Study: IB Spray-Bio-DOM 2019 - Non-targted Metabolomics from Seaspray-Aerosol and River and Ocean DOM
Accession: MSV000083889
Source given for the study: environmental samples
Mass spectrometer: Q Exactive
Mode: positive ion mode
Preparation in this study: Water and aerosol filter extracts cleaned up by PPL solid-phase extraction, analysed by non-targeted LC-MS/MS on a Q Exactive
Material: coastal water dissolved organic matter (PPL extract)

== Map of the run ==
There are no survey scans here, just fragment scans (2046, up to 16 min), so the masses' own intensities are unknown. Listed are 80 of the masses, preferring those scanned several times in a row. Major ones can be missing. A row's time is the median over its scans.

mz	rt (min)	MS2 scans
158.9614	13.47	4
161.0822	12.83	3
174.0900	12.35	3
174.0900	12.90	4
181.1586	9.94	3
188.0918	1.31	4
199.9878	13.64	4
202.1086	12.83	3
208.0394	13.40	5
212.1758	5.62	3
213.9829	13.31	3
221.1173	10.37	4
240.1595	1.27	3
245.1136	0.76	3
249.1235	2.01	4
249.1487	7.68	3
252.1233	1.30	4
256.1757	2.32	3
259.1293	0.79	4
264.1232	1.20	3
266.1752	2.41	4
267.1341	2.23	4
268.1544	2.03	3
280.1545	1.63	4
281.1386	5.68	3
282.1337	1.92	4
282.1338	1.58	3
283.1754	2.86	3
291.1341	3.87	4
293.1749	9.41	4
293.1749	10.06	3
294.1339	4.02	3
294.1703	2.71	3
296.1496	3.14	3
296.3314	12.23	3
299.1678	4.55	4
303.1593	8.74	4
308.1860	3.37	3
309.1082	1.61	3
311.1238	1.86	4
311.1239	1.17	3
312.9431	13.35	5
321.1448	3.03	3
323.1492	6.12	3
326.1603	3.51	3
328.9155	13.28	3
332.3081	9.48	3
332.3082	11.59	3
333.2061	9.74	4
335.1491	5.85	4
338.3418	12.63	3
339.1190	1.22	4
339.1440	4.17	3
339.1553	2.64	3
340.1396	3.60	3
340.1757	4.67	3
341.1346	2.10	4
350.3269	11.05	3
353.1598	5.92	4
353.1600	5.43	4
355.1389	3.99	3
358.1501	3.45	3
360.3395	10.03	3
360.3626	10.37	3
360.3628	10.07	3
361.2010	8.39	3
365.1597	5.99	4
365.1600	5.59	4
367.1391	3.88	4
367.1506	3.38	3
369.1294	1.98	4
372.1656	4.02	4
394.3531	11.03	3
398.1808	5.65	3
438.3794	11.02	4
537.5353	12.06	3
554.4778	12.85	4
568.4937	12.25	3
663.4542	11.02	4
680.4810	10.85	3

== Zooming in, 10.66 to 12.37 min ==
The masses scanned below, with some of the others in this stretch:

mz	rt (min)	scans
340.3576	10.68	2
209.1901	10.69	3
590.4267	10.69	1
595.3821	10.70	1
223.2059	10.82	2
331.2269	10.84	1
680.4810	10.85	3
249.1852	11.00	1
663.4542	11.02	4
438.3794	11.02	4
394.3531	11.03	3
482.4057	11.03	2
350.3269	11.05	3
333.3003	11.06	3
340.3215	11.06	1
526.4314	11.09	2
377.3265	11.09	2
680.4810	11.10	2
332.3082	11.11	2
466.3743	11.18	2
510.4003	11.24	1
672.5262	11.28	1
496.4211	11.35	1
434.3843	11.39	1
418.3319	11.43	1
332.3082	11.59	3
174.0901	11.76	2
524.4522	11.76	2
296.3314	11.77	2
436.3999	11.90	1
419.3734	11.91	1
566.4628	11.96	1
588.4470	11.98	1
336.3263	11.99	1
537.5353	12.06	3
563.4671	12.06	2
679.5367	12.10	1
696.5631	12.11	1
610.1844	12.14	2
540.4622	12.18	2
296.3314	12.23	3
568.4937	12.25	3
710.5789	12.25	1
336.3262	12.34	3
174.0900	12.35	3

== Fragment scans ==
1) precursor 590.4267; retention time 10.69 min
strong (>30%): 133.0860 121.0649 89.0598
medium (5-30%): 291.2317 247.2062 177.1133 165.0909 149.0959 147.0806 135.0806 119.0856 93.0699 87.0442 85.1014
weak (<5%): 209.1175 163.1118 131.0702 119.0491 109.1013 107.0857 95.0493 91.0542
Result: [M+NH4]+ of C31H56O9; a weak lead is CCCCCCCCCc1ccc(OCCOCCOCCOCCOCCOCCOCCOCCO)cc1 or something close to it. (p = 0.52). Class: Phenol ethers.
Peak assignments: 85.1014 = C6H13+; 87.0442 = C4H7O2+; 91.0542 = C7H7+; 93.0699 = C7H9+; 119.0491 = C8H7O+; 119.0856 = C9H11+; 121.0649 = C8H9O+; 147.0806 = C10H11O+; 149.0959 = C10H13O+; 163.1118 = C11H15O+; 165.0909 = C10H13O2+; 247.2062 = C17H27O+; 291.2317 = C19H31O2+
Chance of each structure for C31H56O9 [M+NH4]+: CCCCCCCCCc1ccc(OCCOCCOCCOCCOCCOCCOCCOCCO)cc1 (0.30); CCCCCCC(C)(C)c1ccc(OCCOCCOCCOCCOCCOCCOCCOCCO)cc1 (0.20); something else (0.50)

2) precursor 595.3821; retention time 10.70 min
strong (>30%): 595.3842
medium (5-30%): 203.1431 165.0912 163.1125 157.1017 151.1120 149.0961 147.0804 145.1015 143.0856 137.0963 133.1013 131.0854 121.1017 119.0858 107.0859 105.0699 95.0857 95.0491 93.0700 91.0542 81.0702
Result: Elutes with scan 1, and together they fit one molecule, C31H56O9, as [M+NH4]+ there and [M+Na]+ here. [M+Na]+ of C31H56O9; best candidate, uncertain: CCCCCCCCCc1ccc(OCCOCCOCCOCCOCCOCCOCCOCCO)cc1. This ion alone may not settle the call. (p = 0.60).
Peak assignments: 81.0702 = C6H9+; 91.0542 = C7H7+; 93.0700 = C7H9+; 95.0491 = C6H7O+; 95.0857 = C7H11+; 105.0699 = C8H9+; 107.0859 = C8H11+; 119.0858 = C9H11+; 121.1017 = C9H13+; 131.0854 = C10H11+; 137.0963 = C9H13O+; 143.0856 = C11H11+; 147.0804 = C10H11O+; 149.0961 = C10H13O+; 151.1120 = C10H15O+; 157.1017 = C12H13+; 163.1125 = C11H15O+; 165.0912 = C10H13O2+; 203.1431 = C14H19O+; 595.3842 = C31H56NaO9+ precursor

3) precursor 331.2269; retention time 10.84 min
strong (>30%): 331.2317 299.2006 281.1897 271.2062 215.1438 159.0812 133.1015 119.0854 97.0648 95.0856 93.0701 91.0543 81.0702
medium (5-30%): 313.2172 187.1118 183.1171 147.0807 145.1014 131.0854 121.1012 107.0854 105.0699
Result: [M+H]+ of C21H30O3; a weak lead is CCCCCC=CC=C1C=CC(=O)C1CC=CCCCC(=O)OC or something close to it. (p = 0.50).
Peak assignments: 81.0702 = C6H9+; 91.0543 = C7H7+; 93.0701 = C7H9+; 95.0856 = C7H11+; 97.0648 = C6H9O+; 105.0699 = C8H9+; 107.0854 = C8H11+; 119.0854 = C9H11+; 121.1012 = C9H13+; 131.0854 = C10H11+; 147.0807 = C10H11O+; 159.0812 = C11H11O+; 183.1171 = C14H15+; 187.1118 = C13H15O+; 215.1438 = C15H19O+; 271.2062 = C19H27O+; 281.1897 = C20H25O+; 299.2006 = C20H27O2+; 313.2172 = C21H29O2+
Chance of each structure for C21H30O3 [M+H]+: CCCCCC=CC=C1C=CC(=O)C1CC=CCCCC(=O)OC (0.13); something else (0.87)

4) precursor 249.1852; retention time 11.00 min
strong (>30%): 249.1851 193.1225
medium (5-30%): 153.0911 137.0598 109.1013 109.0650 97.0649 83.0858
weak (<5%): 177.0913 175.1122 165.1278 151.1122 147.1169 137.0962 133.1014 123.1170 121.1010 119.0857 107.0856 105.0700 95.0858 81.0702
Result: The ion is C16H25O2+. This scan alone may not settle the call. (p = 0.94).
Peak assignments: 81.0702 = C6H9+; 83.0858 = C6H11+; 95.0858 = C7H11+; 97.0649 = C6H9O+; 109.0650 = C7H9O+; 109.1013 = C8H13+; 137.0598 = C8H9O2+; 147.1169 = C11H15+; 153.0911 = C9H13O2+; 165.1278 = C11H17O+; 193.1225 = C12H17O2+; 249.1851 = C16H25O2+ precursor

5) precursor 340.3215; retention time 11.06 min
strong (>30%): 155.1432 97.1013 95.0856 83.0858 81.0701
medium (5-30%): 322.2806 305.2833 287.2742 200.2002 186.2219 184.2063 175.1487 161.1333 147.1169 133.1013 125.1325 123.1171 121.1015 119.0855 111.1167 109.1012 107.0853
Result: Level 4: C21H41NO2 | [M+H]+.
Peak assignments: 81.0701 = C6H9+; 83.0858 = C6H11+; 95.0856 = C7H11+; 97.1013 = C7H13+; 107.0853 = C8H11+; 109.1012 = C8H13+; 111.1167 = C8H15+; 119.0855 = C9H11+; 121.1015 = C9H13+; 123.1171 = C9H15+; 125.1325 = C9H17+; 147.1169 = C11H15+; 155.1432 = C10H19O+; 161.1333 = C12H17+; 175.1487 = C13H19+; 184.2063 = C12H26N+; 186.2219 = C12H28N+; 200.2002 = C12H26NO+; 287.2742 = C21H35+; 305.2833 = C21H37O+

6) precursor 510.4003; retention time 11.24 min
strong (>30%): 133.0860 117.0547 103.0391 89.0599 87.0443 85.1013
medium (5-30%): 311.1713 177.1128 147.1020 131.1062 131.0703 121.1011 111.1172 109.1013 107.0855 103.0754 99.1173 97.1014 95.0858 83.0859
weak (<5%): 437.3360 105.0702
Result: Likely formula C26H52O8 ([M+NH4]+, ion C26H56NO8+). (p = 0.95). Class: Carboxylic acids and derivatives.
Peak assignments: 83.0859 = C6H11+; 85.1013 = C6H13+; 87.0443 = C4H7O2+; 89.0599 = C4H9O2+; 95.0858 = C7H11+; 97.1014 = C7H13+; 99.1173 = C7H15+; 103.0391 = C4H7O3+; 103.0754 = C5H11O2+; 105.0702 = C8H9+; 107.0855 = C8H11+; 109.1013 = C8H13+; 111.1172 = C8H15+; 117.0547 = C5H9O3+; 121.1011 = C9H13+; 131.0703 = C6H11O3+; 131.1062 = C7H15O2+; 147.1020 = C7H15O3+; 177.1128 = C8H17O4+; 311.1713 = C13H27O8+
Chance of each structure for C26H52O8 [M+NH4]+: CCCCCCCCCCCCCOCCOCCOCCOCCOCCOCC(=O)OC (0.52); something else (0.48)

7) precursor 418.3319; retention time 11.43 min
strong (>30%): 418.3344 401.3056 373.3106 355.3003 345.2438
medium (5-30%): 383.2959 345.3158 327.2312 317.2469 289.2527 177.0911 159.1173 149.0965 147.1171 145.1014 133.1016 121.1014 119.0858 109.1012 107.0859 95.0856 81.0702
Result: The ion is C26H44NO3+. (p = 0.96).
Peak assignments: 81.0702 = C6H9+; 95.0856 = C7H11+; 107.0859 = C8H11+; 109.1012 = C8H13+; 119.0858 = C9H11+; 121.1014 = C9H13+; 147.1171 = C11H15+; 149.0965 = C10H13O+; 159.1173 = C12H15+; 177.0911 = C11H13O2+; 289.2527 = C20H33O+; 317.2469 = C21H33O2+; 345.2438 = C22H33O3+; 345.3158 = C24H41O+; 355.3003 = C25H39O+; 373.3106 = C25H41O2+; 383.2959 = C26H39O2+; 401.3056 = C26H41O3+; 418.3344 = C26H44NO3+ precursor

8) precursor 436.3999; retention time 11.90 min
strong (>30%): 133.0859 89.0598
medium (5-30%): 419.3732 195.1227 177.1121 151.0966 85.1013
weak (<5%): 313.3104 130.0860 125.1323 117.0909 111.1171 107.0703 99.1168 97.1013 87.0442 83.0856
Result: [M+NH4]+ of C24H50O5; probably 2-[2-[2-(2-hexadecoxyethoxy)ethoxy]ethoxy]ethanol, CCCCCCCCCCCCCCCCOCCOCCOCCOCCO or a near isomer. (p = 0.73). Class: Organooxygen compounds.
Peak assignments: 85.1013 = C6H13+; 97.1013 = C7H13+; 107.0703 = C4H11O3+; 151.0966 = C6H15O4+; 195.1227 = C8H19O5+; 419.3732 = C24H51O5+

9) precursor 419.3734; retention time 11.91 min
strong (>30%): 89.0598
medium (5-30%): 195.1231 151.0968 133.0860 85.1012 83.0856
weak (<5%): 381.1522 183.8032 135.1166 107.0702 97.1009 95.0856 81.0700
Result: Comes out with scan 8, and together they fit one molecule, C24H50O5, as [M+NH4]+ there and [M+H]+ here. The ion is then C24H51O5+.
Peak assignments: 81.0700 = C6H9+; 83.0856 = C6H11+; 85.1012 = C6H13+; 151.0968 = C6H15O4+; 195.1231 = C8H19O5+

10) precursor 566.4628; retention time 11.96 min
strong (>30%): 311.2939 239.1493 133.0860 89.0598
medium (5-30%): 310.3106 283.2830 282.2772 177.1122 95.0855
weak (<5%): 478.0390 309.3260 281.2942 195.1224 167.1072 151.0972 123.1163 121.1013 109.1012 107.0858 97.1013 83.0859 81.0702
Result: Likely formula C30H60O8 ([M+NH4]+, ion C30H64NO8+). (p = 0.96). Class: Fatty Acyls.
Peak assignments: 95.0855 = C7H11+; 239.1493 = C10H23O6+; 310.3106 = C20H40NO+; 311.2939 = C20H39O2+
Chance of each structure for C30H60O8 [M+NH4]+: CCCCCCCCCCCCCCCCCC(=O)OCCOCCOCCOCCOCCOCCO (0.26); CCCCCCCCCCCCCCCCC(CCOCCOCCOCCOCCOCCO)C(=O)O (0.05); something else (0.69)

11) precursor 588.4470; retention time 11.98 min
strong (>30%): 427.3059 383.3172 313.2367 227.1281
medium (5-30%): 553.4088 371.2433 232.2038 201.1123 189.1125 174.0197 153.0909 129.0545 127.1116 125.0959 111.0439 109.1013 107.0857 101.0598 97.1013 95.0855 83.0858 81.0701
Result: Tentative composition C30H63NNaO8+. This ion alone may not settle the call. (p = 0.88).
Peak assignments: 81.0701 = C6H9+; 83.0858 = C6H11+; 95.0855 = C7H11+; 97.1013 = C7H13+; 101.0598 = C5H9O2+; 107.0857 = C8H11+; 109.1013 = C8H13+; 111.0439 = C6H7O2+; 125.0959 = C8H13O+; 127.1116 = C8H15O+; 129.0545 = C6H9O3+; 153.0909 = C9H13O2+; 189.1125 = C9H17O4+; 201.1123 = C10H17O4+; 227.1281 = C12H19O4+; 313.2367 = C18H33O4+

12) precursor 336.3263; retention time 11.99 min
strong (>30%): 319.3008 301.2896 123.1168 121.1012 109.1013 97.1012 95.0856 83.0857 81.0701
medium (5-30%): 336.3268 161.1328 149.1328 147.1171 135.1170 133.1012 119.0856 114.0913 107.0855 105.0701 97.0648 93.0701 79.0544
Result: The ion is C22H42NO+. (p = 0.99).
Peak assignments: 79.0544 = C6H7+; 81.0701 = C6H9+; 83.0857 = C6H11+; 93.0701 = C7H9+; 95.0856 = C7H11+; 97.0648 = C6H9O+; 97.1012 = C7H13+; 105.0701 = C8H9+; 107.0855 = C8H11+; 109.1013 = C8H13+; 114.0913 = C6H12NO+; 119.0856 = C9H11+; 121.1012 = C9H13+; 123.1168 = C9H15+; 135.1170 = C10H15+; 147.1171 = C11H15+; 149.1328 = C11H17+; 161.1328 = C12H17+; 301.2896 = C22H37+; 319.3008 = C22H39O+; 336.3268 = C22H42NO+ precursor

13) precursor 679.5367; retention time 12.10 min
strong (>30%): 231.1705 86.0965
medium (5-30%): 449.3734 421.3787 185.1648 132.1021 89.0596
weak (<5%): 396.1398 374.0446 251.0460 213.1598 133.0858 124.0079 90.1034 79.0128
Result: Tentative composition C38H71N4O6+. (p = 0.80).
Peak assignments: 86.0965 = C5H12N+; 132.1021 = C6H14NO2+; 185.1648 = C10H21N2O+; 213.1598 = C11H21N2O2+; 231.1705 = C11H23N2O3+; 421.3787 = C26H49N2O2+; 449.3734 = C27H49N2O3+

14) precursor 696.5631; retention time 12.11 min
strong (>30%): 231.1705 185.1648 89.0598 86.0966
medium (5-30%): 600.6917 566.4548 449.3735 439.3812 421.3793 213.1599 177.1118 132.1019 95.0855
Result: Likely formula C38H70N4O6 ([M+NH4]+, ion C38H74N5O6+). (p = 0.87).
Peak assignments: 86.0966 = C5H12N+; 95.0855 = C7H11+; 132.1019 = C6H14NO2+; 185.1648 = C10H21N2O+; 213.1599 = C11H21N2O2+; 231.1705 = C11H23N2O3+; 421.3793 = C26H49N2O2+; 449.3735 = C27H49N2O3+

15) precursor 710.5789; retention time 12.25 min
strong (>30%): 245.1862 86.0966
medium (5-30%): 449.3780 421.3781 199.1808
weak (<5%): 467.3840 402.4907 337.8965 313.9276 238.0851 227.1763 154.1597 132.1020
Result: Tentative composition C39H76N5O6+. (p = 0.62).
Peak assignments: 86.0966 = C5H12N+; 132.1020 = C6H14NO2+; 199.1808 = C11H23N2O+; 227.1763 = C12H23N2O2+; 245.1862 = C12H25N2O3+
Chance of each structure for C39H72N4O6 [M+NH4]+: CCCCCCCCCCCCC1CC(=O)NC(CC(C)C)C(=O)NC(CC(C)C)C(=O)NC(CC(C)C)C(=O)NC(CC(C)C)C(=O)O1 (in silico) (0.10); something else (0.90)

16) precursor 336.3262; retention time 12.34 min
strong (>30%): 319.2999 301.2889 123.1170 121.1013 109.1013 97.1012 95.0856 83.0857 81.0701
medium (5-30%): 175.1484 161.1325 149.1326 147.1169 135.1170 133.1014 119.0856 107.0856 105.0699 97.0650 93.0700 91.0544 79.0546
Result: The ion is C22H42NO+. (p = 0.99).
Peak assignments: 79.0546 = C6H7+; 81.0701 = C6H9+; 83.0857 = C6H11+; 91.0544 = C7H7+; 93.0700 = C7H9+; 95.0856 = C7H11+; 97.0650 = C6H9O+; 97.1012 = C7H13+; 105.0699 = C8H9+; 107.0856 = C8H11+; 109.1013 = C8H13+; 119.0856 = C9H11+; 121.1013 = C9H13+; 123.1170 = C9H15+; 135.1170 = C10H15+; 147.1169 = C11H15+; 149.1326 = C11H17+; 161.1325 = C12H17+; 175.1484 = C13H19+; 301.2889 = C22H37+; 319.2999 = C22H39O+

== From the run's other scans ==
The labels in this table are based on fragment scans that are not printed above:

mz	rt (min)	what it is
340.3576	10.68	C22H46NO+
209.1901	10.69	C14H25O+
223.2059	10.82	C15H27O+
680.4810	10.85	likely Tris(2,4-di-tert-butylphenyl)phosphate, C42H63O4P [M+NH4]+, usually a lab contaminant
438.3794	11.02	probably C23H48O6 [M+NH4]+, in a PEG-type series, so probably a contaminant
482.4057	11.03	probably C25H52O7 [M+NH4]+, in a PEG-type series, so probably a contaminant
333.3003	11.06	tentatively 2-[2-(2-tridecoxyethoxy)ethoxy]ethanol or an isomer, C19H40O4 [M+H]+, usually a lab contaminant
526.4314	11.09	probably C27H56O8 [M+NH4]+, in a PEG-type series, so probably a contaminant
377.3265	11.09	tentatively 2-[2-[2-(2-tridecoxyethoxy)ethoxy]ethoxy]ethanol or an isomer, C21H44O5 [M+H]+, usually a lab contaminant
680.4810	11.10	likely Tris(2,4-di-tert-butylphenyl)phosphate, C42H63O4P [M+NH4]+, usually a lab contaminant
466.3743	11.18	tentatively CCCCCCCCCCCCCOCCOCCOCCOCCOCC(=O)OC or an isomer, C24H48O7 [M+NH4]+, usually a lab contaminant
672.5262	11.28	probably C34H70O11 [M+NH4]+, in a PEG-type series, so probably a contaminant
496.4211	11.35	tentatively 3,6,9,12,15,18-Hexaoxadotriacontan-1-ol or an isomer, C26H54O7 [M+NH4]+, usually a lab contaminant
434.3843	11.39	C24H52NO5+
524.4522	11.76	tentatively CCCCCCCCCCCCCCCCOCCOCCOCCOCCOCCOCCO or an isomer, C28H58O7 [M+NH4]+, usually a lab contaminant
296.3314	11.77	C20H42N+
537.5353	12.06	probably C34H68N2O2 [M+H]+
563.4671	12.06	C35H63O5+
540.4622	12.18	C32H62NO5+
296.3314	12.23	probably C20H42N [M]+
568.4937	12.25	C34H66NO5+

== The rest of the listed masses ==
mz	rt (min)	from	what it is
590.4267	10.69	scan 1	tentatively CCCCCCCCCc1ccc(OCCOCCOCCOCCOCCOCCOCCOCCO)cc1 or an isomer, C31H56O9 [M+NH4]+, usually a lab contaminant
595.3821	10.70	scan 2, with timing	probably [M+Na]+ of the molecule that gives 590.4267 (tentatively CCCCCCCCCc1ccc(OCCOCCOCCOCCOCCOCCOCCOCCO)cc1 or an isomer), usually a lab contaminant
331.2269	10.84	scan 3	tentatively CCCCCC=CC=C1C=CC(=O)C1CC=CCCCC(=O)OC or an isomer, C21H30O3 [M+H]+
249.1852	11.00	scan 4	probably C16H25O2+
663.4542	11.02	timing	probably [M+H]+ of the molecule that gives 680.4810 (likely Tris(2,4-di-tert-butylphenyl)phosphate), usually a lab contaminant
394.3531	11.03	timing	probably [M+NH4]+ of the molecule that gives 377.3265 (C21H44O5), usually a lab contaminant
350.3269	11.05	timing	probably [M+NH4]+ of the molecule that gives 333.3003 (tentatively 2-[2-(2-tridecoxyethoxy)ethoxy]ethanol or an isomer), usually a lab contaminant
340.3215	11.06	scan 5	probably C21H41NO2 [M+H]+
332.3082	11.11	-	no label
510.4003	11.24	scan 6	probably C26H52O8 [M+NH4]+
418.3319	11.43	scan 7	C26H44NO3+
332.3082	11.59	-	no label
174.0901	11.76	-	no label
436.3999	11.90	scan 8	likely 2-[2-[2-(2-hexadecoxyethoxy)ethoxy]ethoxy]ethanol or an isomer, C24H50O5 [M+NH4]+, usually a lab contaminant
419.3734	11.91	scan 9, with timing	probably [M+H]+ of the molecule that gives 436.3999 (C24H50O5), usually a lab contaminant
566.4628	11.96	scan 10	probably C30H60O8 [M+NH4]+
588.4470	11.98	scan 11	tentatively C30H63NNaO8+
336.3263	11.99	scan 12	C22H42NO+
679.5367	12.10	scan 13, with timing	probably [M+H]+ of the molecule that gives 696.5631 (C38H70N4O6)
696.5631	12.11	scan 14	probably C38H70N4O6 [M+NH4]+
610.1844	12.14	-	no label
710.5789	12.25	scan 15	tentatively C39H76N5O6+
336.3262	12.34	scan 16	C22H42NO+
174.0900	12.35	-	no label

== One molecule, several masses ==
- At 10.69 min, 2 masses probably come from one molecule, tentatively CCCCCCCCCc1ccc(OCCOCCOCCOCCOCCOCCOCCOCCO)cc1 or an isomer (C31H56O9), usually a lab contaminant: 590.4267 [M+NH4]+ and 595.3821 [M+Na]+.
- At 11.06 min, 2 masses probably come from one molecule, tentatively 2-[2-(2-tridecoxyethoxy)ethoxy]ethanol or an isomer (C19H40O4), usually a lab contaminant: 333.3003 [M+H]+ and 350.3269 [M+NH4]+.
- At 11.09 min, 2 masses probably come from one molecule, tentatively 2-[2-[2-(2-tridecoxyethoxy)ethoxy]ethoxy]ethanol or an isomer (C21H44O5), usually a lab contaminant: 377.3265 [M+H]+ and 394.3531 [M+NH4]+.
- At 11.10 min, 2 masses probably come from one molecule, likely Tris(2,4-di-tert-butylphenyl)phosphate (C42H63O4P), usually a lab contaminant: 680.4810 [M+NH4]+ and 663.4542 [M+H]+.
- At 11.90 min, 2 masses probably come from one molecule, likely 2-[2-[2-(2-hexadecoxyethoxy)ethoxy]ethoxy]ethanol or an isomer (C24H50O5), usually a lab contaminant: 436.3999 [M+NH4]+ and 419.3734 [M+H]+.
- At 12.11 min, 2 masses probably come from one molecule, C38H70N4O6: 696.5631 [M+NH4]+ and 679.5367 [M+H]+.